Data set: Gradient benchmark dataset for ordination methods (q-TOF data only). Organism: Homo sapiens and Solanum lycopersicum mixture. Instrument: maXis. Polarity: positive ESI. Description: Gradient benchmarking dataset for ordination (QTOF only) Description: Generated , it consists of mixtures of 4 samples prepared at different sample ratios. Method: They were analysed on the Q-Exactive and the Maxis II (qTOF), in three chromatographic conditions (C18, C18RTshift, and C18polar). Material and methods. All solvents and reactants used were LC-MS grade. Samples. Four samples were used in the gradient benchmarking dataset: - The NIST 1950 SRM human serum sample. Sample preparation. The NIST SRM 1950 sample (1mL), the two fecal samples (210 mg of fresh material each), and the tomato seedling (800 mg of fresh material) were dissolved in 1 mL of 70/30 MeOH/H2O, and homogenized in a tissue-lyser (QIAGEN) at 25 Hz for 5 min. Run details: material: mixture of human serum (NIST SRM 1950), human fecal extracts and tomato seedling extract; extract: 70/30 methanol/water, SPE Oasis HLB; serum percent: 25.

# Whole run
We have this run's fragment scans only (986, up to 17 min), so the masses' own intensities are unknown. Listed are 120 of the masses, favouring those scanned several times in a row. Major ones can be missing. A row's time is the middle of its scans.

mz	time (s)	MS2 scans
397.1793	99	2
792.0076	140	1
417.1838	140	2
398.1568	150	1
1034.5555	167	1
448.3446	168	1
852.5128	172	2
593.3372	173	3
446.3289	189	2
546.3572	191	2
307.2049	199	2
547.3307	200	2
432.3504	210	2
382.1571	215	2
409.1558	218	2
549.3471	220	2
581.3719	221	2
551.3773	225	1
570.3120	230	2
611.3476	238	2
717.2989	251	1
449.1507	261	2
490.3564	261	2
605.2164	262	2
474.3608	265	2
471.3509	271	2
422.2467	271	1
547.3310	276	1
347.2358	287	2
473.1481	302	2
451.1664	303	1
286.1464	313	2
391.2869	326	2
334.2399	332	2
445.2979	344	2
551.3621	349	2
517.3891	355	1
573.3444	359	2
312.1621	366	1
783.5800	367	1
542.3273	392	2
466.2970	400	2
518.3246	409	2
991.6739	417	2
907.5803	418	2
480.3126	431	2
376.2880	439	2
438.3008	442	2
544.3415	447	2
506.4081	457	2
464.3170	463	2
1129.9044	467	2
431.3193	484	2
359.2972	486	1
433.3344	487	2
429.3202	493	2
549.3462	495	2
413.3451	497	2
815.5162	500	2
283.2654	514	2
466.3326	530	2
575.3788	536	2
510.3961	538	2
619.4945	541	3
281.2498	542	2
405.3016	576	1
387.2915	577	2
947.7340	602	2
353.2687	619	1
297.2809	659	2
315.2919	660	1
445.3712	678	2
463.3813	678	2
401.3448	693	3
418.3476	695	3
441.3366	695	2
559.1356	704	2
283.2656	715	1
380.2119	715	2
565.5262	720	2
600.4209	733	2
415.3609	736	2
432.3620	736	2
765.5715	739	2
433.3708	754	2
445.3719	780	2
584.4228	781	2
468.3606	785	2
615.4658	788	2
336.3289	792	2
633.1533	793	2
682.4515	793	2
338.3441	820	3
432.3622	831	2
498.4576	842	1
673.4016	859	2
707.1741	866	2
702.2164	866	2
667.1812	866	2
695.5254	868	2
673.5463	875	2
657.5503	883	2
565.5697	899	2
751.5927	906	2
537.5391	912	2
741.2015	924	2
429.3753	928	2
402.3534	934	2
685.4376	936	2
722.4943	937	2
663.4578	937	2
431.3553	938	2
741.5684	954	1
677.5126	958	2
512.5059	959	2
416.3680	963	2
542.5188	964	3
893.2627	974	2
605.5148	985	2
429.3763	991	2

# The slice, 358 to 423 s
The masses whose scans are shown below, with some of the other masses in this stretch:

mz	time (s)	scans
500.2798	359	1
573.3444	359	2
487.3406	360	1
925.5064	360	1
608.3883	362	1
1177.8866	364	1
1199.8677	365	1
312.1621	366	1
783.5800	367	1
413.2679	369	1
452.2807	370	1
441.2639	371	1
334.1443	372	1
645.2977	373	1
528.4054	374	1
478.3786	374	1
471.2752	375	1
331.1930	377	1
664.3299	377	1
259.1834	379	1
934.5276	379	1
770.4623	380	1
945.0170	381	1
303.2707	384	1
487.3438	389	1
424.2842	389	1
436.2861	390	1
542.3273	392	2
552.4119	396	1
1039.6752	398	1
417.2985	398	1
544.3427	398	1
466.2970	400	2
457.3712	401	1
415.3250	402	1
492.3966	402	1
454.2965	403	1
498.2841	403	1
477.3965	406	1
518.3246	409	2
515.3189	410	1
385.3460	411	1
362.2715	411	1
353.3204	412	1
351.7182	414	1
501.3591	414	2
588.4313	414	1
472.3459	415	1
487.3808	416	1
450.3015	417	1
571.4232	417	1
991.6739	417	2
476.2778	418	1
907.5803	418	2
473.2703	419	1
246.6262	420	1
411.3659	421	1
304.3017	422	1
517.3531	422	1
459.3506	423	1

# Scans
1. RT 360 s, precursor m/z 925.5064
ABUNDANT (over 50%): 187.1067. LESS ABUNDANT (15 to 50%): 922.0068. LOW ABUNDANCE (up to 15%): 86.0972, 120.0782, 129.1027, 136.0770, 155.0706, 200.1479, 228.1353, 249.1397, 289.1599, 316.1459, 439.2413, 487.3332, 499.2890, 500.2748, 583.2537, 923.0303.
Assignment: Fragments with one fitting formula: 155.0706 C8H11O3+, 129.1027 C6H13N2O+, 86.0972 C5H12N+.

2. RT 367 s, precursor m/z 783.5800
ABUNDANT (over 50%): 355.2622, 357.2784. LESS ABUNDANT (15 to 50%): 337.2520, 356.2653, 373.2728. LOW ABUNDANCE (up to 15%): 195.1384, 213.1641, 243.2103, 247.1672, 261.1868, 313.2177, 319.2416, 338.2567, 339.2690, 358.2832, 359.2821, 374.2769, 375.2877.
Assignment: Tentatively CC(CCC(=O)O)C1CCC2C3C(O)CC4CC(OC(=O)CCC(C)C5CCC6C7C(O)CC8CC(O)CCC8(C)C7CC(O)C56C)CCC4(C)C3CCC12C or a related isomer (C48H78O8, [M+H]+).
Annotated peaks: 319.2416 C24H31+ | 337.2520 C24H33O+ | 339.2690 C24H35O+ | 355.2622 C24H35O2+ | 357.2784 C24H37O2+ | 373.2728 C24H37O3+
Structure candidates for C48H78O8 [M+H]+, most likely first: CC(CCC(=O)O)C1CCC2C3C(O)CC4CC(OC(=O)CCC(C)C5CCC6C7C(O)CC8CC(O)CCC8(C)C7CC(O)C56C)CCC4(C)C3CCC12C, p=0.33 | CC(CCC(=O)OC1CCC2(C)C(C1)CC(O)C1C2CC(O)C2(C)C(C(C)CCC(=O)O)CCC12)C1CCC2C3CCC4CC(O)CCC4(C)C3CC(O)C12C, p=0.10 | CC(CCC(=O)OC1CCC2(C)C(C1)CC(O)C1C2CC(O)C2(C)C(C(C)CCC(=O)O)CCC12)C1CCC2C3C(O)CC4CC(O)CCC4(C)C3CCC12C, p=0.07 | none of these, p=0.50

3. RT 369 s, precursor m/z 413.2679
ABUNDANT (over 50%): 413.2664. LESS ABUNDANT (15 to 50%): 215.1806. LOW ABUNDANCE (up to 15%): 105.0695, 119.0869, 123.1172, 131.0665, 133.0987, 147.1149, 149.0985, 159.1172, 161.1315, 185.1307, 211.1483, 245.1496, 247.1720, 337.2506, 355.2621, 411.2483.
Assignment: Likely formula C24H38O4 ([M+Na]+, ion C24H38NaO4+).

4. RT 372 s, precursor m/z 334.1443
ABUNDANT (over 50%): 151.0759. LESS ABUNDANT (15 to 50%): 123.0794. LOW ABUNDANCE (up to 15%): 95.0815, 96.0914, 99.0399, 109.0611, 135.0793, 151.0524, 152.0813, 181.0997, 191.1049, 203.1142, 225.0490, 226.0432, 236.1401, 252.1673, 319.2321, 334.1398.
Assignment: [M+Na]+ of C19H21NO3; best candidate, uncertain: Piperettine, O=C(C=CC=CC=Cc1ccc2c(c1)OCO2)N1CCCCC1. Likely class: Benzodioxoles. This ion alone may not settle the call.
Annotated peaks: 151.0759 C9H11O2+ | 191.1049 C10H16NaO2+ | 236.1401 C15H19NNa+ (loss of C4H2O3) | 334.1398 C19H21NNaO3+ precursor

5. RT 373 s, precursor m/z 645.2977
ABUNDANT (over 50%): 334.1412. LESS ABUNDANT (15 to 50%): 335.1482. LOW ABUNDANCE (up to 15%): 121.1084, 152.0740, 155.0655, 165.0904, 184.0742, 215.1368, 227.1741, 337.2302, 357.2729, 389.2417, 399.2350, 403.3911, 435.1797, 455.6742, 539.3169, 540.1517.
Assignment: Elutes with scan 4, and together they fit one molecule, C19H21NO3, as [M+Na]+ there and [2M+Na]+ here. The ion is then C38H42N2NaO6+.
Annotated peaks: 155.0655 C3H11N2O5+ | 165.0904 C10H13O2+ | 215.1368 C8H20N2NaO3+ | 227.1741 C10H24N2NaO2+ | 334.1412 C19H21NNaO3+

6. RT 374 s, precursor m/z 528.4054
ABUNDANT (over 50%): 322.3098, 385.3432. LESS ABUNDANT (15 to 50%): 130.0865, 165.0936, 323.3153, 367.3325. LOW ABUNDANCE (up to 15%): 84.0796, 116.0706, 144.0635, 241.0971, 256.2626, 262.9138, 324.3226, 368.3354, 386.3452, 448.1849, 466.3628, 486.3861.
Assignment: Fragments with one fitting formula: 130.0865 C6H12NO2+, 116.0706 C5H10NO2+. Candidate ion formulas, none certain: C28H54N3O6+, score 0.22.

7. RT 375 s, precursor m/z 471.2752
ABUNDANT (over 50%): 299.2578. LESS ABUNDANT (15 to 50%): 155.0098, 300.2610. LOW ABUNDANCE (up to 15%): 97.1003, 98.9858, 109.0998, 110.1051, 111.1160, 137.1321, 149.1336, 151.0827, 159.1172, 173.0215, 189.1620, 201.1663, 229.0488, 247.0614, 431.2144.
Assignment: Tentatively the lipid LPG 15:0 (C21H43O9P, [M+H]+). A better scan would help confirm this.
Annotated peaks: 155.0098 C3H8O5P+ | 173.0215 C3H10O6P+ | 299.2578 C18H35O3+

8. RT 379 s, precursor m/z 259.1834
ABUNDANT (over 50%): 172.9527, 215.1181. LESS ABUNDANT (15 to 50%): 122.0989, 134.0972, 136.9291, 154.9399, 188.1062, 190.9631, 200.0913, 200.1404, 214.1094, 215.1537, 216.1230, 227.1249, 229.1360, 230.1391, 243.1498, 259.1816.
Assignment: Not annotated.

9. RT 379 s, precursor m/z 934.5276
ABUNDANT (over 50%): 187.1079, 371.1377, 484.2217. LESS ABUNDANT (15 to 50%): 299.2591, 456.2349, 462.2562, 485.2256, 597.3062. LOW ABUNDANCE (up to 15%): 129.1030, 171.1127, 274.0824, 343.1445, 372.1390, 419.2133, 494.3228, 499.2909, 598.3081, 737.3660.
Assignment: Fragments with one fitting formula: 129.1030 C6H13N2O+.

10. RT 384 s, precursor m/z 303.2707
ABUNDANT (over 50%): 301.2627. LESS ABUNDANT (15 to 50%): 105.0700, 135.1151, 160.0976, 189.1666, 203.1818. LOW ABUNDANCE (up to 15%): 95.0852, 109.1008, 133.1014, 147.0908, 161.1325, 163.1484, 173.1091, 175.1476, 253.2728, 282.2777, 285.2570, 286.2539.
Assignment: Ion formula probably C21H35O+. Much of the strong signal is not assigned to this ion.

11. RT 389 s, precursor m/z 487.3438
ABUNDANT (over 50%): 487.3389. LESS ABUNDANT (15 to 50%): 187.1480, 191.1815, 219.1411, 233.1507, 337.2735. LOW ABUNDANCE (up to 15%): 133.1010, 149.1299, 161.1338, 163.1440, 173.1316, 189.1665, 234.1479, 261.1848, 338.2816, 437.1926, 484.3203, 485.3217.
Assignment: Fragments with one fitting formula: 173.1316 C13H17+, 163.1440 C7H19N2O2+, 133.1010 C10H13+.

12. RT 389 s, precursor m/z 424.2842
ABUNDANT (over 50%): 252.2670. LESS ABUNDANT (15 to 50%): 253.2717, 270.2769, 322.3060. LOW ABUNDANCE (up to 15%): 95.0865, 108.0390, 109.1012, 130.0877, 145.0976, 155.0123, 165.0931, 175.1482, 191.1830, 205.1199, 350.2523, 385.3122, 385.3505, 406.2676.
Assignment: Ion formula probably C20H43NO6P+.

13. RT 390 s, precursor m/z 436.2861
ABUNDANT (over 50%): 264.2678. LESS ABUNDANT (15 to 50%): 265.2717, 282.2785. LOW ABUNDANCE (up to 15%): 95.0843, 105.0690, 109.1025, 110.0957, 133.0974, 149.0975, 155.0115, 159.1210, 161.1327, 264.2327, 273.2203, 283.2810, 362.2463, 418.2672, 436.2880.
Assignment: Ion formula probably C21H43NO6P+.
Annotated peaks: 105.0690 C8H9+ | 110.0957 C7H12N+ | 161.1327 C12H17+ | 264.2327 C17H30NO+ | 264.2678 C18H34N+ | 273.2203 C19H29O+ | 282.2785 C18H36NO+ | 362.2463 C18H37NO4P+ (loss of C3H6O2)

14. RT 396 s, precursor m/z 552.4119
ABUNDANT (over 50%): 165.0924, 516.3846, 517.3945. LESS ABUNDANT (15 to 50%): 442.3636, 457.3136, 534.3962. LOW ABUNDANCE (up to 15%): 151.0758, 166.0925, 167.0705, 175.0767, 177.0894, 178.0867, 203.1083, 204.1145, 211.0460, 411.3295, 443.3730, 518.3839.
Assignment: Losses from the precursor: H2O to 534.3962. Fragments with one fitting formula: 151.0758 C9H11O2+.

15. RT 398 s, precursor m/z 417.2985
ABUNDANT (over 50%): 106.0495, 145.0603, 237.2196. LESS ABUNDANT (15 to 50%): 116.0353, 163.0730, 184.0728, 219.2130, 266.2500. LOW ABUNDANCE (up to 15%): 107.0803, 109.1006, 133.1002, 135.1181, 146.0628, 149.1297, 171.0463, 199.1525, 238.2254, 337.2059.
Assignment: Ion formula probably C21H41N2O6+. A better scan would help confirm this.

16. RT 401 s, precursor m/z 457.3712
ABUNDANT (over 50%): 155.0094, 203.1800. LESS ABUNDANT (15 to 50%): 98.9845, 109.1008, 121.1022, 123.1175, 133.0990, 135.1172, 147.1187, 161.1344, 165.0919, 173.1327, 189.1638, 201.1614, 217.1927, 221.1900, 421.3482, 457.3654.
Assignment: Composition C30H49O3+; not identified further.
Annotated peaks: 109.1008 C8H13+ | 121.1022 C9H13+ | 123.1175 C9H15+ | 135.1172 C10H15+ | 165.0919 C10H13O2+ | 173.1327 C13H17+ | 189.1638 C14H21+ | 203.1800 C15H23+ | 221.1900 C15H25O+ | 421.3482 C30H45O+ (loss of 2 H2O) | 457.3654 C30H49O3+ precursor

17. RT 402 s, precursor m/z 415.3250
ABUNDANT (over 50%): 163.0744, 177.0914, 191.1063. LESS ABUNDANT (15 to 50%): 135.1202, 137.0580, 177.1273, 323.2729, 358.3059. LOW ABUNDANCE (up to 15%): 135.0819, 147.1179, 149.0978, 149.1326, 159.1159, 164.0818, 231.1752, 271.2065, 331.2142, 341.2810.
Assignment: Ion formula probably C27H43O3+. A better scan would help confirm this.
Annotated peaks: 149.1326 C11H17+ | 159.1159 C12H15+ | 163.0744 C10H11O2+ | 177.0914 C11H13O2+ | 177.1273 C12H17O+ | 191.1063 C12H15O2+ | 231.1752 C16H23O+ | 271.2065 C19H27O+ | 323.2729 C24H35+ (loss of C3H8O3)

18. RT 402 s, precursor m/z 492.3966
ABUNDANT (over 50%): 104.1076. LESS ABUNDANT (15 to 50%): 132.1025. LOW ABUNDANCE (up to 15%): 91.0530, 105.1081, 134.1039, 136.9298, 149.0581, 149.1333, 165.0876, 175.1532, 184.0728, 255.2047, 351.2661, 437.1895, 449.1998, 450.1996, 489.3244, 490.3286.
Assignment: Fragments with one fitting formula: 149.1333 C11H17+, 132.1025 C6H14NO2+, 104.1076 C5H14NO+. Commonly read as 104.1076 (choline), though other structures fit.

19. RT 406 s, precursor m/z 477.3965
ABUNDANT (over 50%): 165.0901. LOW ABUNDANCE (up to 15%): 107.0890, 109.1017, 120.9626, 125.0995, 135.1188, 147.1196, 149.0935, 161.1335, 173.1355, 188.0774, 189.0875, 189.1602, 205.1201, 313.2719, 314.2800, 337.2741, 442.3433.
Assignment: Likely formula C30H52O4 ([M+H]+, ion C30H53O4+).
Annotated peaks: 109.1017 C8H13+ | 165.0901 C10H13O2+ | 337.2741 C21H37O3+

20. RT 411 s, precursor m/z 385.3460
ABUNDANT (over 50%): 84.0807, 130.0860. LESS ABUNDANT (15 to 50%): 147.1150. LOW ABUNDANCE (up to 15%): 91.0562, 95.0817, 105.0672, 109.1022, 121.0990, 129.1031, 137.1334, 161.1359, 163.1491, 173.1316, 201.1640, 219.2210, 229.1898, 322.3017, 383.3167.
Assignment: Likely Lys-C16:0, CCCCCCCCCCCCCCCC(=O)NC(CCCCN)C(=O)O or a close isomer (C22H44N2O3, [M+H]+).
Annotated peaks: 84.0807 C5H10N+ | 109.1022 C8H13+ | 129.1031 C6H13N2O+ | 130.0860 C6H12NO2+ | 137.1334 C10H17+ | 163.1491 C12H19+ | 173.1316 C13H17+ | 201.1640 C15H21+
Structure candidates for C22H44N2O3 [M+H]+, most likely first: Lys-C16:0, CCCCCCCCCCCCCCCC(=O)NC(CCCCN)C(=O)O, p=0.37 | 2-amino-6-(hexadecanoylamino)hexanoic acid, CCCCCCCCCCCCCCCC(=O)NCCCCC(N)C(=O)O, p=0.09 | none of these, p=0.54

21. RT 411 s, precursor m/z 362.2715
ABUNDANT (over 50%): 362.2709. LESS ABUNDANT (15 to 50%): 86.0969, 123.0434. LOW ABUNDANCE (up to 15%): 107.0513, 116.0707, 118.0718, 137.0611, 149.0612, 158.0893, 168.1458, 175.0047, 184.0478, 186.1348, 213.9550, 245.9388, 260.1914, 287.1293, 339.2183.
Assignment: Composition C22H36NO3+; not identified further.

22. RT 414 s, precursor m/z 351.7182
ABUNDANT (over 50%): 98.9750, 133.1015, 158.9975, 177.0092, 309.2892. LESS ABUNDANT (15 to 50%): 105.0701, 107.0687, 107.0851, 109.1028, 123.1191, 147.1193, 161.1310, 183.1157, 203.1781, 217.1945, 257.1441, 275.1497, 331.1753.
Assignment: Fragments with one fitting formula: 133.1015 C10H13+, 107.0851 C8H11+, 105.0701 C8H9+.

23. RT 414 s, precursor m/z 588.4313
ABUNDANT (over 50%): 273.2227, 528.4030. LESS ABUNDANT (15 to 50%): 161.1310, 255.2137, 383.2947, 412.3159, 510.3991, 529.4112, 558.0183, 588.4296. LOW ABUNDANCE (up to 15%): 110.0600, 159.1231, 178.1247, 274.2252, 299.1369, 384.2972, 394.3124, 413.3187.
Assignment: Ion formula probably C35H58NO6+.
Annotated peaks: 110.0600 C6H8NO+ | 273.2227 C19H29O+ | 299.1369 C14H21NO6+• | 383.2947 C26H39O2+ | 394.3124 C27H40NO+ | 528.4030 C33H54NO4+ (loss of C2H4O2) | 529.4112 C33H55NO4+• | 588.4296 C35H58NO6+ precursor

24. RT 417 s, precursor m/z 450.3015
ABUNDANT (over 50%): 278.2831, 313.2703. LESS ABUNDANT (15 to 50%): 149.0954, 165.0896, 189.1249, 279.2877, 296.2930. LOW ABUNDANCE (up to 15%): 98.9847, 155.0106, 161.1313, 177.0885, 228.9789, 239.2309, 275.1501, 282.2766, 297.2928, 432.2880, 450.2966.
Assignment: Ion formula probably C22H45NO6P+.

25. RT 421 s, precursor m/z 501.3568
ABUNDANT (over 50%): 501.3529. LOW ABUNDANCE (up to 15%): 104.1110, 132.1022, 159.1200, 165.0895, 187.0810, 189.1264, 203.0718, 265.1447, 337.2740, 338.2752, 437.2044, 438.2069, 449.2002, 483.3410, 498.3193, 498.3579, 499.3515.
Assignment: Ion formula probably C29H50NaO5+. This ion alone may not settle the call.

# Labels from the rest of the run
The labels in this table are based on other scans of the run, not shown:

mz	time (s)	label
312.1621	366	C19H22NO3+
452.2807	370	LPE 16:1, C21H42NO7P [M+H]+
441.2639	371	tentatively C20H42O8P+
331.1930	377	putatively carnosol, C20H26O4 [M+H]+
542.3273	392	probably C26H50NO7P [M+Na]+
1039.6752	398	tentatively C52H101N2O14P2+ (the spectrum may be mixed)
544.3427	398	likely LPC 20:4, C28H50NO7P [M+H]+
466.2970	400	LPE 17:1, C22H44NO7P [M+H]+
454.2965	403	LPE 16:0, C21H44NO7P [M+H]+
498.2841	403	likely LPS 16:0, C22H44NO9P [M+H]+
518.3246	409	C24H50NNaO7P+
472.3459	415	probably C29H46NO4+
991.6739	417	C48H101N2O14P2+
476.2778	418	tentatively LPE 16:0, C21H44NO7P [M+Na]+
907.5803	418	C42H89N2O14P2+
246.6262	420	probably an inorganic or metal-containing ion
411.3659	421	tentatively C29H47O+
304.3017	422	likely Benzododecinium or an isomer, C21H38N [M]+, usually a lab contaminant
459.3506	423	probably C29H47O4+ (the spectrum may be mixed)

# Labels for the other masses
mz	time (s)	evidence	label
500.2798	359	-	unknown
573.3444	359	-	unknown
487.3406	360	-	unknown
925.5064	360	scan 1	unknown
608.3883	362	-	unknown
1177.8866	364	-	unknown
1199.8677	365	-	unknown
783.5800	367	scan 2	tentatively CC(CCC(=O)O)C1CCC2C3C(O)CC4CC(OC(=O)CCC(C)C5CCC6C7C(O)CC8CC(O)CCC8(C)C7CC(O)C56C)CCC4(C)C3CCC12C or an isomer, C48H78O8 [M+H]+
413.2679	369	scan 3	probably C24H38O4 [M+Na]+
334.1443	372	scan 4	tentatively Piperettine, C19H21NO3 [M+Na]+
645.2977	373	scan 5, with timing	probably [2M+Na]+ of the molecule that gives 334.1443 (tentatively Piperettine)
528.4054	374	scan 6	unknown
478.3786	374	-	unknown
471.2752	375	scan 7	tentatively LPG 15:0, C21H43O9P [M+H]+
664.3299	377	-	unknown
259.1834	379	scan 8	unknown
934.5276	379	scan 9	unknown
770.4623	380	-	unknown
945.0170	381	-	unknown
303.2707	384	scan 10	tentatively C21H35O+ (the spectrum may be mixed)
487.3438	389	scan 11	unknown
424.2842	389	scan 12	tentatively C20H43NO6P+
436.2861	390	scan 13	tentatively C21H43NO6P+
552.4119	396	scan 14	unknown
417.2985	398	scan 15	tentatively C21H41N2O6+
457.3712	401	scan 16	C30H49O3+
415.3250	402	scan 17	tentatively C27H43O3+
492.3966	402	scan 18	unknown
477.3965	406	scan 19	probably C30H52O4 [M+H]+
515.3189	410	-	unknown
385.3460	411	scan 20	likely Lys-C16:0 or an isomer, C22H44N2O3 [M+H]+
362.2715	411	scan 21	probably C22H36NO3+
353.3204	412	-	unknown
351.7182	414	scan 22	unknown
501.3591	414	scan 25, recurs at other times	tentatively C29H50NaO5+ (perhaps background, or a peak's tail)
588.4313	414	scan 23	tentatively C35H58NO6+
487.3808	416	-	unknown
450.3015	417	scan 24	tentatively C22H45NO6P+
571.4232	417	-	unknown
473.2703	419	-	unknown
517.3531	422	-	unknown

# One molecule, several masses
- At 372 s, 2 masses probably come from one molecule, tentatively Piperettine (C19H21NO3): 334.1443 [M+Na]+ and 645.2977 [2M+Na]+.